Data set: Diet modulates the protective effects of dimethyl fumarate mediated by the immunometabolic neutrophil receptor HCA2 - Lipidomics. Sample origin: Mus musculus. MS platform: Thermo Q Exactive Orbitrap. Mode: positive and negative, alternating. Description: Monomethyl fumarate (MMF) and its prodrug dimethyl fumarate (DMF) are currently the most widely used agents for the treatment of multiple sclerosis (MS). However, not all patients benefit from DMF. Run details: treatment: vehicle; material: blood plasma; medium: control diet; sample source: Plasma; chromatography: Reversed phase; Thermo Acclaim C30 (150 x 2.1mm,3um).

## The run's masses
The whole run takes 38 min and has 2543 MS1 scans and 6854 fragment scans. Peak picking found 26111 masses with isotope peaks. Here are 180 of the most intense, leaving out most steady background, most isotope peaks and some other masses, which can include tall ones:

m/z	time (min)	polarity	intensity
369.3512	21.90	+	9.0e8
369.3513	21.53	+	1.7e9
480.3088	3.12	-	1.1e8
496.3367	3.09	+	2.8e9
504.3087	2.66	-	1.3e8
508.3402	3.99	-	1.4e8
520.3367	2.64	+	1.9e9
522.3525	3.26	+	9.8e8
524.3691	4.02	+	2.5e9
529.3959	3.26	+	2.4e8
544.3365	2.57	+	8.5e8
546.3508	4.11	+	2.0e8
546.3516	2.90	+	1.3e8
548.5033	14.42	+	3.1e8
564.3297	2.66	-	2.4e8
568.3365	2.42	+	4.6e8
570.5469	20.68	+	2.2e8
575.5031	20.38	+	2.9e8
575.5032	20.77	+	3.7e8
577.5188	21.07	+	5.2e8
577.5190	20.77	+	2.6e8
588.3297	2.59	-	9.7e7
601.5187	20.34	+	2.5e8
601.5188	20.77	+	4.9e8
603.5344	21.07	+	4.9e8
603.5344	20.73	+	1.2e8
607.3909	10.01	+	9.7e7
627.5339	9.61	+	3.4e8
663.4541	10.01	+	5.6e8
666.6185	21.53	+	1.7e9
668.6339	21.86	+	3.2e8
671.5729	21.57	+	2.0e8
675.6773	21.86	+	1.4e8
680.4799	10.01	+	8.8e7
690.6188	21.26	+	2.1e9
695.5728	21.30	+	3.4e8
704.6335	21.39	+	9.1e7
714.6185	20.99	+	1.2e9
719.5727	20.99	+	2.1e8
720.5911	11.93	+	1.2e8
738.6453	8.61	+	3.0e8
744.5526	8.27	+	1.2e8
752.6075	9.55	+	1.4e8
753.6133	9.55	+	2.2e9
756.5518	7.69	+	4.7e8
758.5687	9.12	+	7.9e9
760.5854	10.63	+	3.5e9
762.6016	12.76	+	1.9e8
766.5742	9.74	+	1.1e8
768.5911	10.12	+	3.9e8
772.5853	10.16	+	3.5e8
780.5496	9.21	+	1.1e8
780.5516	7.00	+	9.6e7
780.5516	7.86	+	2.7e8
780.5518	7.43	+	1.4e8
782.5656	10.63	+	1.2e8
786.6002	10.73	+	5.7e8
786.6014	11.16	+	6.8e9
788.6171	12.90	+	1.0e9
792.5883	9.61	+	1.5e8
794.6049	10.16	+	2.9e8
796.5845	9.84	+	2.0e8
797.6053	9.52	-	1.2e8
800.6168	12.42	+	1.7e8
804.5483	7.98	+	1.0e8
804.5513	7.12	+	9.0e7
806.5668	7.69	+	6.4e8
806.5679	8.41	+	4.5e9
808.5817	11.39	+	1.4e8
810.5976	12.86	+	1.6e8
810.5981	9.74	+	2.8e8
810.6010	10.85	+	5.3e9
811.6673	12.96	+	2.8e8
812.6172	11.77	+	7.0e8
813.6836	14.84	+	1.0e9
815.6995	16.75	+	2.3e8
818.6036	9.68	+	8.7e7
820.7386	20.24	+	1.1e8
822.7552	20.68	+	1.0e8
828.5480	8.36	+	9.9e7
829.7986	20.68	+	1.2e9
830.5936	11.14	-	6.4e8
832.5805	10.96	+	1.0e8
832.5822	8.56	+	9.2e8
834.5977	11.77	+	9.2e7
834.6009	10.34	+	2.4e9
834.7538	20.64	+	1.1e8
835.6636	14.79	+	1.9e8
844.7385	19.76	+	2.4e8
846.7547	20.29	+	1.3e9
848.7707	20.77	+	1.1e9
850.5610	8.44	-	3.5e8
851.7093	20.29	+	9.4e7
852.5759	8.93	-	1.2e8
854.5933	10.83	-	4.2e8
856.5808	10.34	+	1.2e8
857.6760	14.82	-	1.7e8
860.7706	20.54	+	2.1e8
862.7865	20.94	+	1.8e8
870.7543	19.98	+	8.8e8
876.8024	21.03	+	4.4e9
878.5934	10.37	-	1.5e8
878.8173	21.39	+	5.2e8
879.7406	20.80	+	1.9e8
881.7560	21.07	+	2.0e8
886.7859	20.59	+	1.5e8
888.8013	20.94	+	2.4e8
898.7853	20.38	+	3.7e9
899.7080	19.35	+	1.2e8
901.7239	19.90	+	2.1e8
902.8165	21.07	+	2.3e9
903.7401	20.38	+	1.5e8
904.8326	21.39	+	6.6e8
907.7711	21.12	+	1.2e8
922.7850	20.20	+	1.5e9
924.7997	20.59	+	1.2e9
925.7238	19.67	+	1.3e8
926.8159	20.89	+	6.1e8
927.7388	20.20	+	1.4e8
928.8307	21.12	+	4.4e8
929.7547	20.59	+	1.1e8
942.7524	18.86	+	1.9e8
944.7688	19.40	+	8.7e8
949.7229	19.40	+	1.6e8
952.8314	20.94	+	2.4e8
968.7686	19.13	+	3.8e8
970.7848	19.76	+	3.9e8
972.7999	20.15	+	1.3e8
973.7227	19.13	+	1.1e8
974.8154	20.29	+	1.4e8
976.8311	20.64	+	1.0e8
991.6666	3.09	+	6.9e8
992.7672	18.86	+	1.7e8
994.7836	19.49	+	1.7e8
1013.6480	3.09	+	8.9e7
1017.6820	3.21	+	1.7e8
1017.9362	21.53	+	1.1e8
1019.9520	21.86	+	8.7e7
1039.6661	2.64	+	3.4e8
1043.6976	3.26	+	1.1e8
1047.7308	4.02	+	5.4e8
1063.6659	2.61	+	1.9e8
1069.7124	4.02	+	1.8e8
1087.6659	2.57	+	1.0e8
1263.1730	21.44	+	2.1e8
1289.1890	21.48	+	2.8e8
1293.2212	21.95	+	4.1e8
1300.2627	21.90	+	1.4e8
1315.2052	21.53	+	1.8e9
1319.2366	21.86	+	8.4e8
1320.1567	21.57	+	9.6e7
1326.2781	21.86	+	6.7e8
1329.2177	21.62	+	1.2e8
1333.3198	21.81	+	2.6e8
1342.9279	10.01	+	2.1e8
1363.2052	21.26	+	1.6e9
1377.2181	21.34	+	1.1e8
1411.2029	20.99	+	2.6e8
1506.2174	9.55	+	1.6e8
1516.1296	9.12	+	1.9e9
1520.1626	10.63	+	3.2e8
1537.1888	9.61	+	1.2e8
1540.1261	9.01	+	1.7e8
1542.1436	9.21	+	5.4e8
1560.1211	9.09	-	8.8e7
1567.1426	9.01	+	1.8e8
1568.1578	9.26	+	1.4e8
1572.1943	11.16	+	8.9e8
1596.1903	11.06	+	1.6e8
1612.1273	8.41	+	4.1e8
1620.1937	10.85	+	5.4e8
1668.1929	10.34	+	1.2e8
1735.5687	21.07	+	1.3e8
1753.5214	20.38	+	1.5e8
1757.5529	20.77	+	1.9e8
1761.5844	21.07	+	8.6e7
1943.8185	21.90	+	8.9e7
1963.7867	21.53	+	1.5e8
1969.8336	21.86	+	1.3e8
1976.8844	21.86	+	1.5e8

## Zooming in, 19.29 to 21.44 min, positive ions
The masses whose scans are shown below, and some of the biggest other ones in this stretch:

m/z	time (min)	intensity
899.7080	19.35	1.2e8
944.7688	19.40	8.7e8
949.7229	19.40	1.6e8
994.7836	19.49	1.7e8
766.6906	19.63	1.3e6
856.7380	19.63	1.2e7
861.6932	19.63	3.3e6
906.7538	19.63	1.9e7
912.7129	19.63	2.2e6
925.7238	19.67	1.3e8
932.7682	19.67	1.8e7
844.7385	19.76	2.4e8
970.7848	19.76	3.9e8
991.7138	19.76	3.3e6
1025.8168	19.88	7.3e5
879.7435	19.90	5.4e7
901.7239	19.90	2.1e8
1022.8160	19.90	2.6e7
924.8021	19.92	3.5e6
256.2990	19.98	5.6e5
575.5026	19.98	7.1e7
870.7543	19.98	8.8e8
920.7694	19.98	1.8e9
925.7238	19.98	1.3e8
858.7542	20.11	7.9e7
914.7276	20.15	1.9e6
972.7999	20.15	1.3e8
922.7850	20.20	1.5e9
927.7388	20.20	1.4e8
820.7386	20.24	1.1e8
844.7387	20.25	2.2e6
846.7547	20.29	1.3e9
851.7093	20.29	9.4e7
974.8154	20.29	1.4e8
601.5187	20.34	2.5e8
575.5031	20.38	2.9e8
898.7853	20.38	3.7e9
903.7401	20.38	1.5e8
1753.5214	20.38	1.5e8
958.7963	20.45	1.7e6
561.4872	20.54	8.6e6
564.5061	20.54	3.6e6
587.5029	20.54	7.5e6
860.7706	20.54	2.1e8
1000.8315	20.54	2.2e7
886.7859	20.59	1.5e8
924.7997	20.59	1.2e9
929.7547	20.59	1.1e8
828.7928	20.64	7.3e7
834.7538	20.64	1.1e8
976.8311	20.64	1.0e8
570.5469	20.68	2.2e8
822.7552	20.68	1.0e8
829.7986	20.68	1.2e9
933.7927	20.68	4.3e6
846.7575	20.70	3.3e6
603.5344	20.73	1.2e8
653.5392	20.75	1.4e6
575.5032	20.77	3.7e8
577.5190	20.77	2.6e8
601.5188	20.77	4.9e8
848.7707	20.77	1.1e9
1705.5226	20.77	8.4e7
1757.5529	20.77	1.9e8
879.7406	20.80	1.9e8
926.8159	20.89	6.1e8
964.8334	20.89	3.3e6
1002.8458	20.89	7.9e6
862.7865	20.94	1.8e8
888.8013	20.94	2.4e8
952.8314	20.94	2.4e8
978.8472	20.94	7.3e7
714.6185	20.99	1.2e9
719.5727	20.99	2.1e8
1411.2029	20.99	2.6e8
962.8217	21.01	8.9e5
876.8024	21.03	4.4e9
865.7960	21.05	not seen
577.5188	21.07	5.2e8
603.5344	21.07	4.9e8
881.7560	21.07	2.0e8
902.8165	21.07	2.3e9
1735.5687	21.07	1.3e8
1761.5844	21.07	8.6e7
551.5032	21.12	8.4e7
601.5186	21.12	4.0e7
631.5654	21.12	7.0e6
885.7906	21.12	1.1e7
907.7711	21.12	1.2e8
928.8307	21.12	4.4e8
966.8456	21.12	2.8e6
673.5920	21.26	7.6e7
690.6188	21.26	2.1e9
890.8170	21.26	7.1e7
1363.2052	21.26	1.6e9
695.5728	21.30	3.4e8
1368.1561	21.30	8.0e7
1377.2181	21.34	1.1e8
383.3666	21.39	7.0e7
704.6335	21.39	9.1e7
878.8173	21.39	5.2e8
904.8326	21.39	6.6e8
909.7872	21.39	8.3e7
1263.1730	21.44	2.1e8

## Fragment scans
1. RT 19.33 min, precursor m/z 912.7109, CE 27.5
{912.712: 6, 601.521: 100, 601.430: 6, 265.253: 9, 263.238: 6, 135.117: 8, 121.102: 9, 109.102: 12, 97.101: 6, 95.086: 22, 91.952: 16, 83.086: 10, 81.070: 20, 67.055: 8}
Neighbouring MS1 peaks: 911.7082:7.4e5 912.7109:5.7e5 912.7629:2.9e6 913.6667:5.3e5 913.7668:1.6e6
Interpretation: Fragments with one fitting formula: 135.117 C10H15+, 121.102 C9H13+, 109.102 C8H13+, 97.101 C7H13+, 95.086 C7H11+, 83.086 C6H11+, 81.070 C6H9+, 67.055 C5H7+. No formula scored well. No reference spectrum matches. The spectrum may be mixed.

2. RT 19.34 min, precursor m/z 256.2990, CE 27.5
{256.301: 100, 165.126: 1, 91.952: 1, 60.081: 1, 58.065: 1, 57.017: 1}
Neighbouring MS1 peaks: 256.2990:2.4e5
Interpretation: Composition C17H38N+; not identified further.

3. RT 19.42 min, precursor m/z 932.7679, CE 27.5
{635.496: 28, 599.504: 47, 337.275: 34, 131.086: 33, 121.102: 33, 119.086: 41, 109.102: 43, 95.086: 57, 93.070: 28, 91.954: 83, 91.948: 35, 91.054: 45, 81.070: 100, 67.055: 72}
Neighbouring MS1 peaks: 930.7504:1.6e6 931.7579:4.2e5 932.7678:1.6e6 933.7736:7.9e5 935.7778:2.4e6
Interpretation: Ion formula probably C60H102NO6+. A better scan would help confirm this. Estimated probability 0.75.
Annotated peaks:
- m/z 635.496 C41H65NO4+•
- m/z 599.504 C39H67O4+
- m/z 337.275 C21H37O3+
- m/z 131.086 C10H11+
- m/z 121.102 C9H13+
- m/z 119.086 C9H11+
- m/z 109.102 C8H13+
- m/z 95.086 C7H11+
- m/z 93.070 C7H9+
- m/z 91.054 C7H7+
- m/z 81.070 C6H9+
- m/z 67.055 C5H7+

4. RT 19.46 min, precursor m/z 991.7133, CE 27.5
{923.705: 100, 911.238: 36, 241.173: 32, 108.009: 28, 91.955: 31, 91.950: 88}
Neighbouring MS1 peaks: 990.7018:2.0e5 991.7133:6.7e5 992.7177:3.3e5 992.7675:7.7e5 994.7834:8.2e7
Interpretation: Ion formula probably C63H100KO6+. Another ion of the same compound would help confirm this. Some main peaks are unassigned, so the spectrum may be mixed.

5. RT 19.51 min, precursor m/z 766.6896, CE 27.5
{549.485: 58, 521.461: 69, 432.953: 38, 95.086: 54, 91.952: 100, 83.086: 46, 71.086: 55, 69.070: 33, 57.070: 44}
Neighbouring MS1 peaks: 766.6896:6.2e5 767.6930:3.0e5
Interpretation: Ion formula probably C47H92NO6+. Estimated probability 0.89. Likely class: Glycerolipids.
Annotated peaks:
- m/z 521.461 C33H61O4+
- m/z 95.086 C7H11+
- m/z 83.086 C6H11+
- m/z 71.086 C5H11+
- m/z 69.070 C5H9+
- m/z 57.070 C4H9+

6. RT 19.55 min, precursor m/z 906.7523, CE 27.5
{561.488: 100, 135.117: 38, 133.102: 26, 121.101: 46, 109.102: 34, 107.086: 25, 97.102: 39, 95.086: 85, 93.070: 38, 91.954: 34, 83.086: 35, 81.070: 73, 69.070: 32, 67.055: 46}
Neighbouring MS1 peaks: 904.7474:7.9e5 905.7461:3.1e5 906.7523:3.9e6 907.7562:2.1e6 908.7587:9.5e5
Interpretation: Ion formula probably C58H100NO6+.
Annotated peaks:
- m/z 561.488 C36H65O4+
- m/z 135.117 C10H15+
- m/z 133.102 C10H13+
- m/z 121.101 C9H13+
- m/z 109.102 C8H13+
- m/z 107.086 C8H11+
- m/z 97.102 C7H13+
- m/z 95.086 C7H11+
- m/z 93.070 C7H9+
- m/z 83.086 C6H11+
- m/z 81.070 C6H9+
- m/z 69.070 C5H9+
- m/z 67.055 C5H7+

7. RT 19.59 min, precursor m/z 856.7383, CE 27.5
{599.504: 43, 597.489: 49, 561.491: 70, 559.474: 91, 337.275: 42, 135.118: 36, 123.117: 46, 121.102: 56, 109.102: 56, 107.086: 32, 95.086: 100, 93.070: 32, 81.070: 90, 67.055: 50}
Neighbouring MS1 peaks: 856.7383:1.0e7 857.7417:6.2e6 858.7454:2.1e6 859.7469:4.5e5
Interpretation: triacylglycerol; TG 51:5; C54H94O6; [M+NH4]+.
Annotated peaks:
- m/z 599.504 C39H67O4+
- m/z 597.489 C39H65O4+
- m/z 561.491 C36H65O4+
- m/z 559.474 C36H63O4+
- m/z 337.275 C21H37O3+
- m/z 135.118 C10H15+
- m/z 123.117 C9H15+
- m/z 121.102 C9H13+
- m/z 109.102 C8H13+
- m/z 107.086 C8H11+
- m/z 95.086 C7H11+
- m/z 93.070 C7H9+
- m/z 81.070 C6H9+
- m/z 67.055 C5H7+

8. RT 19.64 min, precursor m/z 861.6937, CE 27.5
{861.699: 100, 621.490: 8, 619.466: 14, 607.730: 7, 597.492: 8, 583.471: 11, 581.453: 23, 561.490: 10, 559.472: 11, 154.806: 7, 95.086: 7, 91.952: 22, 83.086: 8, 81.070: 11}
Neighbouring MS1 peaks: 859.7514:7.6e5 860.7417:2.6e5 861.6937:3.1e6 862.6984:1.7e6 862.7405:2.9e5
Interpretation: Comes out with scan 7, and the two masses fit one molecule, C54H94O6, as [M+NH4]+ there and [M+Na]+ here. So this ion is probably C54H94NaO6+.
Annotated peaks:
- m/z 861.699 precursor
- m/z 597.492 C39H65O4+
- m/z 581.453 C36H62NaO4+
- m/z 95.086 C7H11+
- m/z 83.086 C6H11+
- m/z 81.070 C6H9+

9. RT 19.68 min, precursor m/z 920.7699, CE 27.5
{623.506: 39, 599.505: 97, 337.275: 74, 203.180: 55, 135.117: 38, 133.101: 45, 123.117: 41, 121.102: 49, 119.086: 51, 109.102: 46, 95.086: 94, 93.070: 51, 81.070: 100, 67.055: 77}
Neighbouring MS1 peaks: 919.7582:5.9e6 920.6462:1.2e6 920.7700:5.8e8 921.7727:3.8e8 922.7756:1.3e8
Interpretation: triacylglycerol; TG 56:8; C59H98O6; [M+NH4]+.
Annotated peaks:
- m/z 623.506 C41H67O4+
- m/z 599.505 C39H67O4+
- m/z 337.275 C21H37O3+
- m/z 203.180 C15H23+
- m/z 135.117 C10H15+
- m/z 133.101 C10H13+
- m/z 123.117 C9H15+
- m/z 121.102 C9H13+
- m/z 119.086 C9H11+
- m/z 109.102 C8H13+
- m/z 95.086 C7H11+
- m/z 93.070 C7H9+
- m/z 81.070 C6H9+
- m/z 67.055 C5H7+

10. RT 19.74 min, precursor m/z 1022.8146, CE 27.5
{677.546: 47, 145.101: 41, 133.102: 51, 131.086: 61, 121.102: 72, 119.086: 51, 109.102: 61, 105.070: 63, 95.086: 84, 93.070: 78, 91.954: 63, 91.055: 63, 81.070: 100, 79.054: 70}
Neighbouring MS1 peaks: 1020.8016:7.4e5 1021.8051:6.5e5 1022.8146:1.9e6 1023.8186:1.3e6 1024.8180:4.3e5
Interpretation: Composition C67H108NO6+; not identified further. Estimated probability 0.99. Likely class: Glycerolipids.
Annotated peaks:
- m/z 145.101 C11H13+
- m/z 133.102 C10H13+
- m/z 131.086 C10H11+
- m/z 121.102 C9H13+
- m/z 119.086 C9H11+
- m/z 109.102 C8H13+
- m/z 105.070 C8H9+
- m/z 95.086 C7H11+
- m/z 93.070 C7H9+
- m/z 91.055 C7H7+
- m/z 81.070 C6H9+
- m/z 79.054 C6H7+

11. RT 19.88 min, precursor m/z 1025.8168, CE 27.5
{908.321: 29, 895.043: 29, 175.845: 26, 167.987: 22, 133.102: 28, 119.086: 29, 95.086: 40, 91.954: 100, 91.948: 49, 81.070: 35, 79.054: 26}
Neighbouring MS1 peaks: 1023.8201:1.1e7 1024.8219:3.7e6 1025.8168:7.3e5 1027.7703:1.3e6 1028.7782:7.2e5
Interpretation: Fragments with one fitting formula: 133.102 C10H13+, 119.086 C9H11+, 95.086 C7H11+, 81.070 C6H9+, 79.054 C6H7+. No formula scored well. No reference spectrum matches.

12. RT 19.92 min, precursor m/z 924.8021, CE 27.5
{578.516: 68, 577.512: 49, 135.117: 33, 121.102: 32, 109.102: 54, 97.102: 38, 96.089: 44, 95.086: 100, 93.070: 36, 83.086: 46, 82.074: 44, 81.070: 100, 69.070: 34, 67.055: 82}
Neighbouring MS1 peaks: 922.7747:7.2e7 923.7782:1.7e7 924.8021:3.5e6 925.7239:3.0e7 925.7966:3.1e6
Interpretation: Composition C59H106NO6+; not identified further. Estimated probability 0.90.
Annotated peaks:
- m/z 578.516 C36H68NO4+
- m/z 577.512 C36H67NO4+•
- m/z 135.117 C10H15+
- m/z 121.102 C9H13+
- m/z 109.102 C8H13+
- m/z 97.102 C7H13+
- m/z 95.086 C7H11+
- m/z 93.070 C7H9+
- m/z 83.086 C6H11+
- m/z 81.070 C6H9+
- m/z 69.070 C5H9+
- m/z 67.055 C5H7+

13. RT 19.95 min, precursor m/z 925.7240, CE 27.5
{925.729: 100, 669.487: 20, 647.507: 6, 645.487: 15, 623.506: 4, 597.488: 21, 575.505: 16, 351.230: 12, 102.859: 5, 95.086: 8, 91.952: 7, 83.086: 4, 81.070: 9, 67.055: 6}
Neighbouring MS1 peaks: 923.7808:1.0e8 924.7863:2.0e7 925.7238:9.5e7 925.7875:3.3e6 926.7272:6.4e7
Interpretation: This mass peaks at the same time as that of scan 9, and together they fit one molecule, C59H98O6, as [M+NH4]+ there and [M+Na]+ here. That would make the ion C59H98NaO6+.
Annotated peaks:
- m/z 925.729 precursor
- m/z 669.487 C43H66NaO4+
- m/z 351.230 C22H32NaO2+
- m/z 95.086 C7H11+
- m/z 83.086 C6H11+
- m/z 81.070 C6H9+
- m/z 67.055 C5H7+

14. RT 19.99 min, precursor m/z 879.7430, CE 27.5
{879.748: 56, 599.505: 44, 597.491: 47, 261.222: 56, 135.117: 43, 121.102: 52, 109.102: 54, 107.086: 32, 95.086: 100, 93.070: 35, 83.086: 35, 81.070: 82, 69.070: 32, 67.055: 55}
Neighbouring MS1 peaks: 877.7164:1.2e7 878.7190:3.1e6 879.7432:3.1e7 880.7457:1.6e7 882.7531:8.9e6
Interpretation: Likely formula C57H98O6 ([M+H]+, ion C57H99O6+). Estimated probability 1.00. Likely class: Glycerolipids.
Annotated peaks:
- m/z 879.748 precursor
- m/z 599.505 C39H67O4+
- m/z 597.491 C39H65O4+
- m/z 261.222 C18H29O+
- m/z 135.117 C10H15+
- m/z 121.102 C9H13+
- m/z 109.102 C8H13+
- m/z 107.086 C8H11+
- m/z 95.086 C7H11+
- m/z 93.070 C7H9+
- m/z 83.086 C6H11+
- m/z 81.070 C6H9+
- m/z 69.070 C5H9+
- m/z 67.055 C5H7+

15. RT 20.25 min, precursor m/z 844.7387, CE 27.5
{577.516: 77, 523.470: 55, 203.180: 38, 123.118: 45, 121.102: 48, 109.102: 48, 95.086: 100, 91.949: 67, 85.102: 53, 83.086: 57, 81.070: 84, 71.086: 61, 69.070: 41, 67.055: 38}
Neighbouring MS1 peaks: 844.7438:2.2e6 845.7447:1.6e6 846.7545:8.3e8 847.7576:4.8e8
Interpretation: Composition C53H98NO6+; not identified further. Estimated probability 0.97. Likely class: Glycerolipids. A better scan would help confirm this.
Annotated peaks:
- m/z 523.470 C33H63O4+
- m/z 203.180 C15H23+
- m/z 123.118 C9H15+
- m/z 121.102 C9H13+
- m/z 109.102 C8H13+
- m/z 95.086 C7H11+
- m/z 85.102 C6H13+
- m/z 83.086 C6H11+
- m/z 81.070 C6H9+
- m/z 71.086 C5H11+
- m/z 69.070 C5H9+
- m/z 67.055 C5H7+

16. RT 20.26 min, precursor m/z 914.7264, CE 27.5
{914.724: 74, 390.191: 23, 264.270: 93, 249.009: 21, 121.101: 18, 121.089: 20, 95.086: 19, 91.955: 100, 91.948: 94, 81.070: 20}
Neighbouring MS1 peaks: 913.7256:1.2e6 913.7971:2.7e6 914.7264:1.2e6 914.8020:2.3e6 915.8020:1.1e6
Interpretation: Fragments with one fitting formula: 121.101 C9H13+, 95.086 C7H11+, 81.070 C6H9+. No formula scored well. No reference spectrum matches. The spectrum may be mixed.

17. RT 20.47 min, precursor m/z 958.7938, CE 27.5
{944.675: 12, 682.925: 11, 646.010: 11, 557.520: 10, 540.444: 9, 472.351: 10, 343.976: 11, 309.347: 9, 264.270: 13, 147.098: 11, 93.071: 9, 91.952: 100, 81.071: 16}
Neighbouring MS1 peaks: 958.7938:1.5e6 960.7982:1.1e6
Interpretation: Fragments with one fitting formula: 93.071 C7H9+, 81.071 C6H9+. No formula scored well. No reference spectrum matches.

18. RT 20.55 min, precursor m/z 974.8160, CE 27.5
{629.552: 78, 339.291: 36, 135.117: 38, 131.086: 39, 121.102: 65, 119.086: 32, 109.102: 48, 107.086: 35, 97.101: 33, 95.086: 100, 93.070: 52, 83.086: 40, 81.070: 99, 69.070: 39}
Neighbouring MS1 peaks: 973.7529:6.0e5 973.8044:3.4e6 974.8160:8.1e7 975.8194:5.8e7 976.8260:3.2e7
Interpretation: Ion formula probably C63H108NO6+.
Annotated peaks:
- m/z 629.552 C41H73O4+
- m/z 339.291 C21H39O3+
- m/z 135.117 C10H15+
- m/z 131.086 C10H11+
- m/z 121.102 C9H13+
- m/z 119.086 C9H11+
- m/z 109.102 C8H13+
- m/z 107.086 C8H11+
- m/z 97.101 C7H13+
- m/z 95.086 C7H11+
- m/z 93.070 C7H9+
- m/z 83.086 C6H11+
- m/z 81.070 C6H9+
- m/z 69.070 C5H9+

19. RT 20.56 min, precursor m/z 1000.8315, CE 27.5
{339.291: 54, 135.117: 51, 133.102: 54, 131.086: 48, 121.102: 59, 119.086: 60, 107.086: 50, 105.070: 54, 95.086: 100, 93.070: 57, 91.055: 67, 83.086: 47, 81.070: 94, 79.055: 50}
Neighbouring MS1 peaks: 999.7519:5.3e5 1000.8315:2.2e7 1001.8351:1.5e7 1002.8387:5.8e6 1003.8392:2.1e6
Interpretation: Ion formula probably C65H110NO6+.
Annotated peaks:
- m/z 339.291 C21H39O3+
- m/z 135.117 C10H15+
- m/z 133.102 C10H13+
- m/z 131.086 C10H11+
- m/z 121.102 C9H13+
- m/z 119.086 C9H11+
- m/z 107.086 C8H11+
- m/z 105.070 C8H9+
- m/z 95.086 C7H11+
- m/z 93.070 C7H9+
- m/z 91.055 C7H7+
- m/z 83.086 C6H11+
- m/z 81.070 C6H9+
- m/z 79.055 C6H7+

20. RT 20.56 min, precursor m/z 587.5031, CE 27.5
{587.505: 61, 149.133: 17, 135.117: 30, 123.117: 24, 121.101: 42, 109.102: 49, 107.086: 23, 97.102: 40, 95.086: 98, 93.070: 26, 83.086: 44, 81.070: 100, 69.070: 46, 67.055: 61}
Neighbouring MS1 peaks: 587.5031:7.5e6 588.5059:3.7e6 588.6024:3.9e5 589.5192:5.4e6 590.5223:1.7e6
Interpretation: Ion formula probably C38H67O4+.
Annotated peaks:
- m/z 587.505 precursor
- m/z 149.133 C11H17+
- m/z 135.117 C10H15+
- m/z 123.117 C9H15+
- m/z 121.101 C9H13+
- m/z 109.102 C8H13+
- m/z 107.086 C8H11+
- m/z 97.102 C7H13+
- m/z 95.086 C7H11+
- m/z 93.070 C7H9+
- m/z 83.086 C6H11+
- m/z 81.070 C6H9+
- m/z 69.070 C5H9+
- m/z 67.055 C5H7+

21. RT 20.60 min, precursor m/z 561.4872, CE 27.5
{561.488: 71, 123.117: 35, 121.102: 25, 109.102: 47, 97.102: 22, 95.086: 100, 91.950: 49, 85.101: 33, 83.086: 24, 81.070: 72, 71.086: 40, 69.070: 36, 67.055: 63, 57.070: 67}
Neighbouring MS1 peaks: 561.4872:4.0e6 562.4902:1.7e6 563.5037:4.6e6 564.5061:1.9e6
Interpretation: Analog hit: DG 34:1 | [M+H-H2O]+ | delta -16.0313 | -CH4. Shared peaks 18, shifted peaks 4. That gives C36H65O4+. The scaffold is a hypothesis.
Annotated peaks:
- m/z 561.488 precursor
- m/z 123.117 C9H15+
- m/z 121.102 C9H13+
- m/z 109.102 C8H13+
- m/z 97.102 C7H13+
- m/z 95.086 C7H11+
- m/z 85.101 C6H13+
- m/z 83.086 C6H11+
- m/z 81.070 C6H9+
- m/z 71.086 C5H11+
- m/z 69.070 C5H9+
- m/z 67.055 C5H7+
- m/z 57.070 C4H9+

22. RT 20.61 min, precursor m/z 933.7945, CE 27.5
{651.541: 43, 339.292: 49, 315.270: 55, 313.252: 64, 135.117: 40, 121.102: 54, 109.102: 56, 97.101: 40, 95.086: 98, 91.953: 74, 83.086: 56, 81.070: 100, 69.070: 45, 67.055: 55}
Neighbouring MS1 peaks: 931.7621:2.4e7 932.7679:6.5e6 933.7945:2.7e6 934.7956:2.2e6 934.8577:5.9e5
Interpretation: Likely formula C61H104O6 ([M+H]+, ion C61H105O6+). Estimated probability 0.93. Likely class: Glycerolipids.
Annotated peaks:
- m/z 651.541 C43H71O4+
- m/z 339.292 C21H39O3+
- m/z 315.270 C22H35O+
- m/z 313.252 C22H33O+
- m/z 135.117 C10H15+
- m/z 121.102 C9H13+
- m/z 109.102 C8H13+
- m/z 97.101 C7H13+
- m/z 95.086 C7H11+
- m/z 83.086 C6H11+
- m/z 81.070 C6H9+
- m/z 69.070 C5H9+
- m/z 67.055 C5H7+

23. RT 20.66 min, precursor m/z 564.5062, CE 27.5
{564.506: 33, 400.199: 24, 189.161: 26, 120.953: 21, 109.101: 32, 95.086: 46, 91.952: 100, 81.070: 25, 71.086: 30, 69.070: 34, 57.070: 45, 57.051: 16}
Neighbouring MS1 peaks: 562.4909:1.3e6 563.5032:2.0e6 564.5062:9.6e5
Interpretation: Ion formula probably C36H67O4+. Estimated probability 0.88. Likely class: Glycerolipids. What was isolated is the M+1 isotope of that ion.

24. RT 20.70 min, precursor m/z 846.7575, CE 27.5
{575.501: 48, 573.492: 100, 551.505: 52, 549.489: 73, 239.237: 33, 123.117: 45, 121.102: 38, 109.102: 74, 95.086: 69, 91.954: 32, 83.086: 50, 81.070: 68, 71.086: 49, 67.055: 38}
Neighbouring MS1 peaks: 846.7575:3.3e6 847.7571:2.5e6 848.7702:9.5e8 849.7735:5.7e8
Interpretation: Composition C53H100NO6+; not identified further. Estimated probability 1.00. Likely class: Glycerolipids.
Annotated peaks:
- m/z 573.492 C37H65O4+
- m/z 551.505 C35H67O4+
- m/z 549.489 C35H65O4+
- m/z 239.237 C16H31O+
- m/z 123.117 C9H15+
- m/z 121.102 C9H13+
- m/z 109.102 C8H13+
- m/z 95.086 C7H11+
- m/z 83.086 C6H11+
- m/z 81.070 C6H9+
- m/z 71.086 C5H11+
- m/z 67.055 C5H7+

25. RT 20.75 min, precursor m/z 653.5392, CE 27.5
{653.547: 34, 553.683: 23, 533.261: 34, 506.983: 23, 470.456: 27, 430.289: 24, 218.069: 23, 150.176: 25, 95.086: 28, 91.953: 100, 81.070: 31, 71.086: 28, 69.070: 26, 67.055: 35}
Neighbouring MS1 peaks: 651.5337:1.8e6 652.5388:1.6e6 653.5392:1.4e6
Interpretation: Fragments with one fitting formula: 95.086 C7H11+, 81.070 C6H9+, 71.086 C5H11+, 69.070 C5H9+, 67.055 C5H7+. No formula scored well. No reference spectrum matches.

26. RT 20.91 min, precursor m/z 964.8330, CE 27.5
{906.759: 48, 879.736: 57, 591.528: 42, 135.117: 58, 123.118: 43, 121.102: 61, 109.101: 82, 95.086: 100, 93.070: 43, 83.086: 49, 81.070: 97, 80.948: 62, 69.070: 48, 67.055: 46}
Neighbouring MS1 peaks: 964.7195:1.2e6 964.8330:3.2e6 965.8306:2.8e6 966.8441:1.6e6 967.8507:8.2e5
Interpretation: Composition C62H110NO6+; not identified further. Estimated probability 0.93.
Annotated peaks:
- m/z 906.759 C58H100NO6+ loss of C4H10
- m/z 879.736 C56H97NO6+•
- m/z 591.528 C37H69NO4+•
- m/z 135.117 C10H15+
- m/z 123.118 C9H15+
- m/z 121.102 C9H13+
- m/z 109.101 C8H13+
- m/z 95.086 C7H11+
- m/z 93.070 C7H9+
- m/z 83.086 C6H11+
- m/z 81.070 C6H9+
- m/z 69.070 C5H9+
- m/z 67.055 C5H7+

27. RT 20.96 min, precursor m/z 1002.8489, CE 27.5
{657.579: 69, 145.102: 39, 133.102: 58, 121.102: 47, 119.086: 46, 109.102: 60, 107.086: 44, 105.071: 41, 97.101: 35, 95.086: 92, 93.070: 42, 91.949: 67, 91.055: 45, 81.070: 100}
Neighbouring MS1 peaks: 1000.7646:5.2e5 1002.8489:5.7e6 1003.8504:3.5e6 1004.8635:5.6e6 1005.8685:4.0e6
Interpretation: Composition C65H112NO6+; not identified further. Estimated probability 0.92.
Annotated peaks:
- m/z 657.579 C43H77O4+
- m/z 145.102 C11H13+
- m/z 133.102 C10H13+
- m/z 121.102 C9H13+
- m/z 119.086 C9H11+
- m/z 109.102 C8H13+
- m/z 107.086 C8H11+
- m/z 105.071 C8H9+
- m/z 97.101 C7H13+
- m/z 95.086 C7H11+
- m/z 93.070 C7H9+
- m/z 91.055 C7H7+
- m/z 81.070 C6H9+

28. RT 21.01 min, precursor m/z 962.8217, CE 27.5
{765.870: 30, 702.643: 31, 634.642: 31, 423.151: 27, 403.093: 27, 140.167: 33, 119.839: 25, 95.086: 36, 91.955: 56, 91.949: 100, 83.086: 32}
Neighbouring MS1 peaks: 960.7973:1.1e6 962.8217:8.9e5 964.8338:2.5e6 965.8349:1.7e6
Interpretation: Ion formula probably C60H109NNaO6+. Another ion of the same compound would help confirm this. Some main peaks are unassigned, so the spectrum may be mixed.

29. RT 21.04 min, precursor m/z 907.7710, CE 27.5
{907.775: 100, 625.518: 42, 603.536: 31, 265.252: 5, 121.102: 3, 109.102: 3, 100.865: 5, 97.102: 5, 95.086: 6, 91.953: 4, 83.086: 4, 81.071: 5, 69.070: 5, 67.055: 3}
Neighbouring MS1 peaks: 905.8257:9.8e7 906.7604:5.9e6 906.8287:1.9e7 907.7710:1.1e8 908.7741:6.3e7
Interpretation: Likely formula C57H104O6 ([M+Na]+, ion C57H104NaO6+). Estimated probability 0.96. Likely class: Glycerolipids.
Annotated peaks:
- m/z 907.775 precursor
- m/z 121.102 C9H13+
- m/z 109.102 C8H13+
- m/z 97.102 C7H13+
- m/z 95.086 C7H11+
- m/z 83.086 C6H11+
- m/z 81.071 C6H9+
- m/z 69.070 C5H9+
- m/z 67.055 C5H7+

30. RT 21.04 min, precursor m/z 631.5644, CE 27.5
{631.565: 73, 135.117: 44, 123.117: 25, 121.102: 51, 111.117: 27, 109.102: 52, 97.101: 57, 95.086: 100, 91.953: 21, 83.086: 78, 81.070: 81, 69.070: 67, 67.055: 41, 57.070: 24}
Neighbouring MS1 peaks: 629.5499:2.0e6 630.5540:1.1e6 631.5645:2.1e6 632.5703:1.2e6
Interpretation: Composition C41H75O4+; not identified further. Estimated probability 0.99. Likely class: Glycerolipids.
Annotated peaks:
- m/z 631.565 precursor
- m/z 135.117 C10H15+
- m/z 123.117 C9H15+
- m/z 121.102 C9H13+
- m/z 111.117 C8H15+
- m/z 109.102 C8H13+
- m/z 97.101 C7H13+
- m/z 95.086 C7H11+
- m/z 83.086 C6H11+
- m/z 81.070 C6H9+
- m/z 69.070 C5H9+
- m/z 67.055 C5H7+
- m/z 57.070 C4H9+

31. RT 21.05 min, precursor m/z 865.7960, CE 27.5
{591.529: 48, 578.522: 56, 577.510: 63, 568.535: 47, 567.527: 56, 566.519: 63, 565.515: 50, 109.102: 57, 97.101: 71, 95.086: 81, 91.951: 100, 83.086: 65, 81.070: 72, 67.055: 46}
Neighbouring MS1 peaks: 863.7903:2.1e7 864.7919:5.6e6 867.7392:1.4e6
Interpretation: Composition C53H105N2O6+; not identified further. Another ion of the same compound would help confirm this. Estimated probability 0.95.
Annotated peaks:
- m/z 591.529 C33H71N2O6+
- m/z 577.510 C36H67NO4+•
- m/z 568.535 C35H70NO4+
- m/z 566.519 C35H68NO4+
- m/z 109.102 C8H13+
- m/z 97.101 C7H13+
- m/z 95.086 C7H11+
- m/z 83.086 C6H11+
- m/z 81.070 C6H9+
- m/z 67.055 C5H7+

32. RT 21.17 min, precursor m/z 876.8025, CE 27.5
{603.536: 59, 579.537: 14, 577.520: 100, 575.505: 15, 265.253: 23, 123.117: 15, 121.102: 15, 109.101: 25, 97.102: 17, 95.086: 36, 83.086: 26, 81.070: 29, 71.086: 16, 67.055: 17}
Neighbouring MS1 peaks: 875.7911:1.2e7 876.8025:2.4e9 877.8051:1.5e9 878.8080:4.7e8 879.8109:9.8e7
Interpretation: [M+NH4]+ of TG 52:2, C55H102O6 (rule-based lipid annotation). Sum composition; the individual chains are not resolved.
Annotated peaks:
- m/z 603.536 C39H71O4+
- m/z 579.537 C37H71O4+
- m/z 577.520 C37H69O4+
- m/z 575.505 C37H67O4+
- m/z 265.253 C18H33O+
- m/z 123.117 C9H15+
- m/z 121.102 C9H13+
- m/z 109.101 C8H13+
- m/z 97.102 C7H13+
- m/z 95.086 C7H11+
- m/z 83.086 C6H11+
- m/z 81.070 C6H9+
- m/z 71.086 C5H11+
- m/z 67.055 C5H7+

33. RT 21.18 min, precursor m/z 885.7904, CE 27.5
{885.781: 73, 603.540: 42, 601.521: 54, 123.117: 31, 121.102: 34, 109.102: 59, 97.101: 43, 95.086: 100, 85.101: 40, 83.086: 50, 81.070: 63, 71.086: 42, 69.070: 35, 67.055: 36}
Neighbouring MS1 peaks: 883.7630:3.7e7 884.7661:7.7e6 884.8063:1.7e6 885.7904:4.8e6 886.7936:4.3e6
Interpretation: Comes out with scan 29, and together they fit one molecule, C57H104O6, as [M+Na]+ there and [M+H]+ here. Tentative: TG 54:3 (C57H104O6, [M+H]+). Sum composition; the individual chains are not resolved. (triacylglycerol).
Annotated peaks:
- m/z 603.540 C39H71O4+
- m/z 123.117 C9H15+
- m/z 121.102 C9H13+
- m/z 109.102 C8H13+
- m/z 97.101 C7H13+
- m/z 95.086 C7H11+
- m/z 83.086 C6H11+
- m/z 81.070 C6H9+
- m/z 69.070 C5H9+
- m/z 67.055 C5H7+

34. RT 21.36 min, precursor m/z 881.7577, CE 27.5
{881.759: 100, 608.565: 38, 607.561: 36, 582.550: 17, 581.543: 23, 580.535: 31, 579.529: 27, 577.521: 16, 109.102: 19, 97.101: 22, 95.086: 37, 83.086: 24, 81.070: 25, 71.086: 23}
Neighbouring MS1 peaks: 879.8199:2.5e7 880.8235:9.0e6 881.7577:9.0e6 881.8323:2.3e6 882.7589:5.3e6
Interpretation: Comes out with scan 32, and the two masses fit one molecule, C55H102O6, as [M+NH4]+ there and [M+Na]+ here. That would make the ion C55H102NaO6+.
Annotated peaks:
- m/z 881.759 precursor
- m/z 607.561 C37H76NaO4+
- m/z 109.102 C8H13+
- m/z 97.101 C7H13+
- m/z 95.086 C7H11+
- m/z 83.086 C6H11+
- m/z 81.070 C6H9+
- m/z 71.086 C5H11+

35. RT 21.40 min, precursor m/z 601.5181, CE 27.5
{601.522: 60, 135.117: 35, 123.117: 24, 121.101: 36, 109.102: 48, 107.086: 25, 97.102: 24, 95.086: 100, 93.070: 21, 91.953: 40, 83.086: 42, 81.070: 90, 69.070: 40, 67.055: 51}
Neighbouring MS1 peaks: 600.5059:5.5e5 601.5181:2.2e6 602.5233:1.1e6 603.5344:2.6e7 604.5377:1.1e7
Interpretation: Likely formula C39H70O5 ([M+H-H2O]+, ion C39H69O4+). Estimated probability 0.89. Likely class: Glycerolipids.
Annotated peaks:
- m/z 601.522 precursor
- m/z 135.117 C10H15+
- m/z 123.117 C9H15+
- m/z 121.101 C9H13+
- m/z 109.102 C8H13+
- m/z 107.086 C8H11+
- m/z 97.102 C7H13+
- m/z 95.086 C7H11+
- m/z 93.070 C7H9+
- m/z 83.086 C6H11+
- m/z 81.070 C6H9+
- m/z 69.070 C5H9+
- m/z 67.055 C5H7+

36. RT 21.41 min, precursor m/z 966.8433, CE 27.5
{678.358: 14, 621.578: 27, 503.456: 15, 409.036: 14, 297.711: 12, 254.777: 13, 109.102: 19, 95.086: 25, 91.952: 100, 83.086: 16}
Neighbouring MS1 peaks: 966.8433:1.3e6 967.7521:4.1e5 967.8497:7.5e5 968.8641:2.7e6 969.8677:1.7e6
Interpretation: Ion formula probably C62H112NO6+. A better scan would help confirm this. Some main peaks are unassigned, so the spectrum may be mixed.

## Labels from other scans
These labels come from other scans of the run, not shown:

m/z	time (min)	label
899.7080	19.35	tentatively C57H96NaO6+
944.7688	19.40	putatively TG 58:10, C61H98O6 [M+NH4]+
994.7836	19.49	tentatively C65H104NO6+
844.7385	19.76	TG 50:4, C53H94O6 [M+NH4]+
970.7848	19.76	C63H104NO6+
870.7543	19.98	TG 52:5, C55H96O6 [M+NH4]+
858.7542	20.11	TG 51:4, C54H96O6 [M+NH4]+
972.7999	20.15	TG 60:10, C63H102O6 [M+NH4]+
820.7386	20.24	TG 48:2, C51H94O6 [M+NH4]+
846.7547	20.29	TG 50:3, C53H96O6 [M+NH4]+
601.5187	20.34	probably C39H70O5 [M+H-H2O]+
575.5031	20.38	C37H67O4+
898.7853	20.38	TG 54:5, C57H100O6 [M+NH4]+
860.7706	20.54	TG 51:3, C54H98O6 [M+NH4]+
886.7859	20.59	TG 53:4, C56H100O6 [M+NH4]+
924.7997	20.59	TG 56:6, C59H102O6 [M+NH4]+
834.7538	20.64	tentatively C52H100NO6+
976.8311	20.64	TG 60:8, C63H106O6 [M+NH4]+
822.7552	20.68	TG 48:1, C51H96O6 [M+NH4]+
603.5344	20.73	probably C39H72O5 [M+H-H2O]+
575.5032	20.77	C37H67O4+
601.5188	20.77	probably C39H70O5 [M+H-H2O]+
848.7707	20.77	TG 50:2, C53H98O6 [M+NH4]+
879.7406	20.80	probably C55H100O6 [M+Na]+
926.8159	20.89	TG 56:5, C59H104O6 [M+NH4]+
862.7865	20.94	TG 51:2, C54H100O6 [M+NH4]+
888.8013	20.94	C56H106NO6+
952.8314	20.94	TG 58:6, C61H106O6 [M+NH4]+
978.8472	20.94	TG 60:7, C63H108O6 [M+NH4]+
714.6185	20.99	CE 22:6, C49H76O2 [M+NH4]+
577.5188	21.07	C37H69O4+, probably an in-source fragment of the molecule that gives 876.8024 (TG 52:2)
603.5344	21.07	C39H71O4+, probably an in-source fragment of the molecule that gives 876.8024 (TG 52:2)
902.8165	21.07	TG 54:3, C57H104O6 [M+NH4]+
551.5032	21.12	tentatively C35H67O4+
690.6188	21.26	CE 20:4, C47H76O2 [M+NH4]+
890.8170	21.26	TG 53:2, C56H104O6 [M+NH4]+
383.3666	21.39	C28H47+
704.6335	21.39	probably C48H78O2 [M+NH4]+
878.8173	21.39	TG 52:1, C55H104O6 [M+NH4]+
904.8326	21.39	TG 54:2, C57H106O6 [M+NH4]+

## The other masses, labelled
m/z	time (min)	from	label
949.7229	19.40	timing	probably [M+Na]+ of the molecule that gives 944.7688 (putatively TG 58:10)
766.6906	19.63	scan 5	tentatively C47H92NO6+
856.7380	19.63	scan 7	TG 51:5, C54H94O6 [M+NH4]+
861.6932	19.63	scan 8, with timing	probably [M+Na]+ of the molecule that gives 856.7380 (TG 51:5)
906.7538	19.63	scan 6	tentatively C58H100NO6+
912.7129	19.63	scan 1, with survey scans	probably an isotope peak of 911.7098
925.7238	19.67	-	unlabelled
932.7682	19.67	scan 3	tentatively C60H102NO6+
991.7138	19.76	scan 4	tentatively C63H100KO6+ (the spectrum may be mixed)
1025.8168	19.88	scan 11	unlabelled
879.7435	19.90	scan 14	probably C57H98O6 [M+H]+
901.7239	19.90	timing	probably [M+Na]+ of the molecule that gives 879.7435 (C57H98O6)
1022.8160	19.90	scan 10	C67H108NO6+
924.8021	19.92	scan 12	C59H106NO6+
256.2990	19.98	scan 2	probably C17H38N+
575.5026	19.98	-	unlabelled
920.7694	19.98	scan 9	TG 56:8, C59H98O6 [M+NH4]+
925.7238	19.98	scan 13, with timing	probably [M+Na]+ of the molecule that gives 920.7694 (TG 56:8)
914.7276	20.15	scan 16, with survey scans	probably an isotope peak of 913.7256
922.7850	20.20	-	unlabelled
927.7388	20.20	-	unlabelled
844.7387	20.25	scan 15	probably C53H98NO6+
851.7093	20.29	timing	probably [M+Na]+ of the molecule that gives 846.7547 (TG 50:3)
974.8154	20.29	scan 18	tentatively C63H108NO6+
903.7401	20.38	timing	probably [M+Na]+ of the molecule that gives 898.7853 (TG 54:5)
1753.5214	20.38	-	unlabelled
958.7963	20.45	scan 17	unlabelled
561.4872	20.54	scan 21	C36H65O4+
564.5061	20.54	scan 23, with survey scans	probably an isotope peak of 563.5032
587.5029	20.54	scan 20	tentatively C38H67O4+
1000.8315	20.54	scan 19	tentatively C65H110NO6+
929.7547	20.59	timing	probably [M+Na]+ of the molecule that gives 924.7997 (TG 56:6)
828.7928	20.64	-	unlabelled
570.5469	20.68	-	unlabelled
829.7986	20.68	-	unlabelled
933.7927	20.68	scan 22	probably C61H104O6 [M+H]+
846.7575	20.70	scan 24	C53H100NO6+
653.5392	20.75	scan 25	unlabelled
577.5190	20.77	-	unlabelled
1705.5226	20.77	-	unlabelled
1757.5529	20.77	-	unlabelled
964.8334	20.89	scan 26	C62H110NO6+
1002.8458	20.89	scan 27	C65H112NO6+
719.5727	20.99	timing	probably [M+Na]+ of the molecule that gives 714.6185 (CE 22:6)
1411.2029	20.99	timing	probably [2M+NH4]+ of the molecule that gives 714.6185 (CE 22:6)
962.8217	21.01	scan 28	tentatively C60H109NNaO6+ (the spectrum may be mixed)
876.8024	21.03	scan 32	TG 52:2, C55H102O6 [M+NH4]+
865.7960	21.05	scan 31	probably C53H105N2O6+ (not in the survey scan, so doubtful)
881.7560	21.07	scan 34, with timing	probably [M+Na]+ of the molecule that gives 876.8024 (TG 52:2)
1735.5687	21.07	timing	probably [2M+NH4]+ of the molecule that gives 876.8024 (TG 52:2)
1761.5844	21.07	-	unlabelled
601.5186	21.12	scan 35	probably C39H70O5 [M+H-H2O]+
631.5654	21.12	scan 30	C41H75O4+
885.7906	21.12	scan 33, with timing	probably [M+H]+ of the molecule that gives 902.8165 (TG 54:3)
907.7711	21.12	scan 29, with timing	probably [M+Na]+ of the molecule that gives 902.8165 (TG 54:3)
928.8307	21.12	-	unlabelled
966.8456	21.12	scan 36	tentatively C62H112NO6+ (the spectrum may be mixed)
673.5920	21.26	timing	probably [M+H]+ of the molecule that gives 690.6188 (CE 20:4)
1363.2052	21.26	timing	probably [2M+NH4]+ of the molecule that gives 690.6188 (CE 20:4)
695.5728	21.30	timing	probably [M+Na]+ of the molecule that gives 690.6188 (CE 20:4)
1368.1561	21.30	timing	probably [2M+Na]+ of the molecule that gives 690.6188 (CE 20:4)
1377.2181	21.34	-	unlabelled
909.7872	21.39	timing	probably [M+Na]+ of the molecule that gives 904.8326 (TG 54:2)
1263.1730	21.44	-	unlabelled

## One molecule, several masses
- At 19.40 min, 2 masses probably come from one molecule, putatively TG 58:10 (C61H98O6): 944.7688 [M+NH4]+ and 949.7229 [M+Na]+.
- At 19.63 min, 2 masses probably come from one molecule, TG 51:5 (C54H94O6): 856.7380 [M+NH4]+ and 861.6932 [M+Na]+.
- At 19.90 min, 2 masses probably come from one molecule, C57H98O6: 879.7435 [M+H]+ and 901.7239 [M+Na]+.
- At 19.98 min, 2 masses probably come from one molecule, TG 56:8 (C59H98O6): 920.7694 [M+NH4]+ and 925.7238 [M+Na]+.
- At 20.29 min, 2 masses probably come from one molecule, TG 50:3 (C53H96O6): 846.7547 [M+NH4]+ and 851.7093 [M+Na]+.
- At 20.38 min, 2 masses probably come from one molecule, TG 54:5 (C57H100O6): 898.7853 [M+NH4]+ and 903.7401 [M+Na]+.
- At 20.59 min, 2 masses probably come from one molecule, TG 56:6 (C59H102O6): 924.7997 [M+NH4]+ and 929.7547 [M+Na]+.
- At 20.99 min, 3 masses probably come from one molecule, CE 22:6 (C49H76O2): 714.6185 [M+NH4]+, 719.5727 [M+Na]+ and 1411.2029 [2M+NH4]+.
- At 21.03 min, 5 masses probably come from one molecule, TG 52:2 (C55H102O6): 876.8024 [M+NH4]+, 881.7560 [M+Na]+, 1735.5687 [2M+NH4]+, 577.5188 fragment and 603.5344 fragment.
- At 21.07 min, 3 masses probably come from one molecule, TG 54:3 (C57H104O6): 902.8165 [M+NH4]+, 885.7906 [M+H]+ and 907.7711 [M+Na]+.
- At 21.26 min, 5 masses probably come from one molecule, CE 20:4 (C47H76O2): 690.6188 [M+NH4]+, 673.5920 [M+H]+, 695.5728 [M+Na]+, 1368.1561 [2M+Na]+ and 1363.2052 [2M+NH4]+.
- At 21.39 min, 2 masses probably come from one molecule, TG 54:2 (C57H106O6): 904.8326 [M+NH4]+ and 909.7872 [M+Na]+.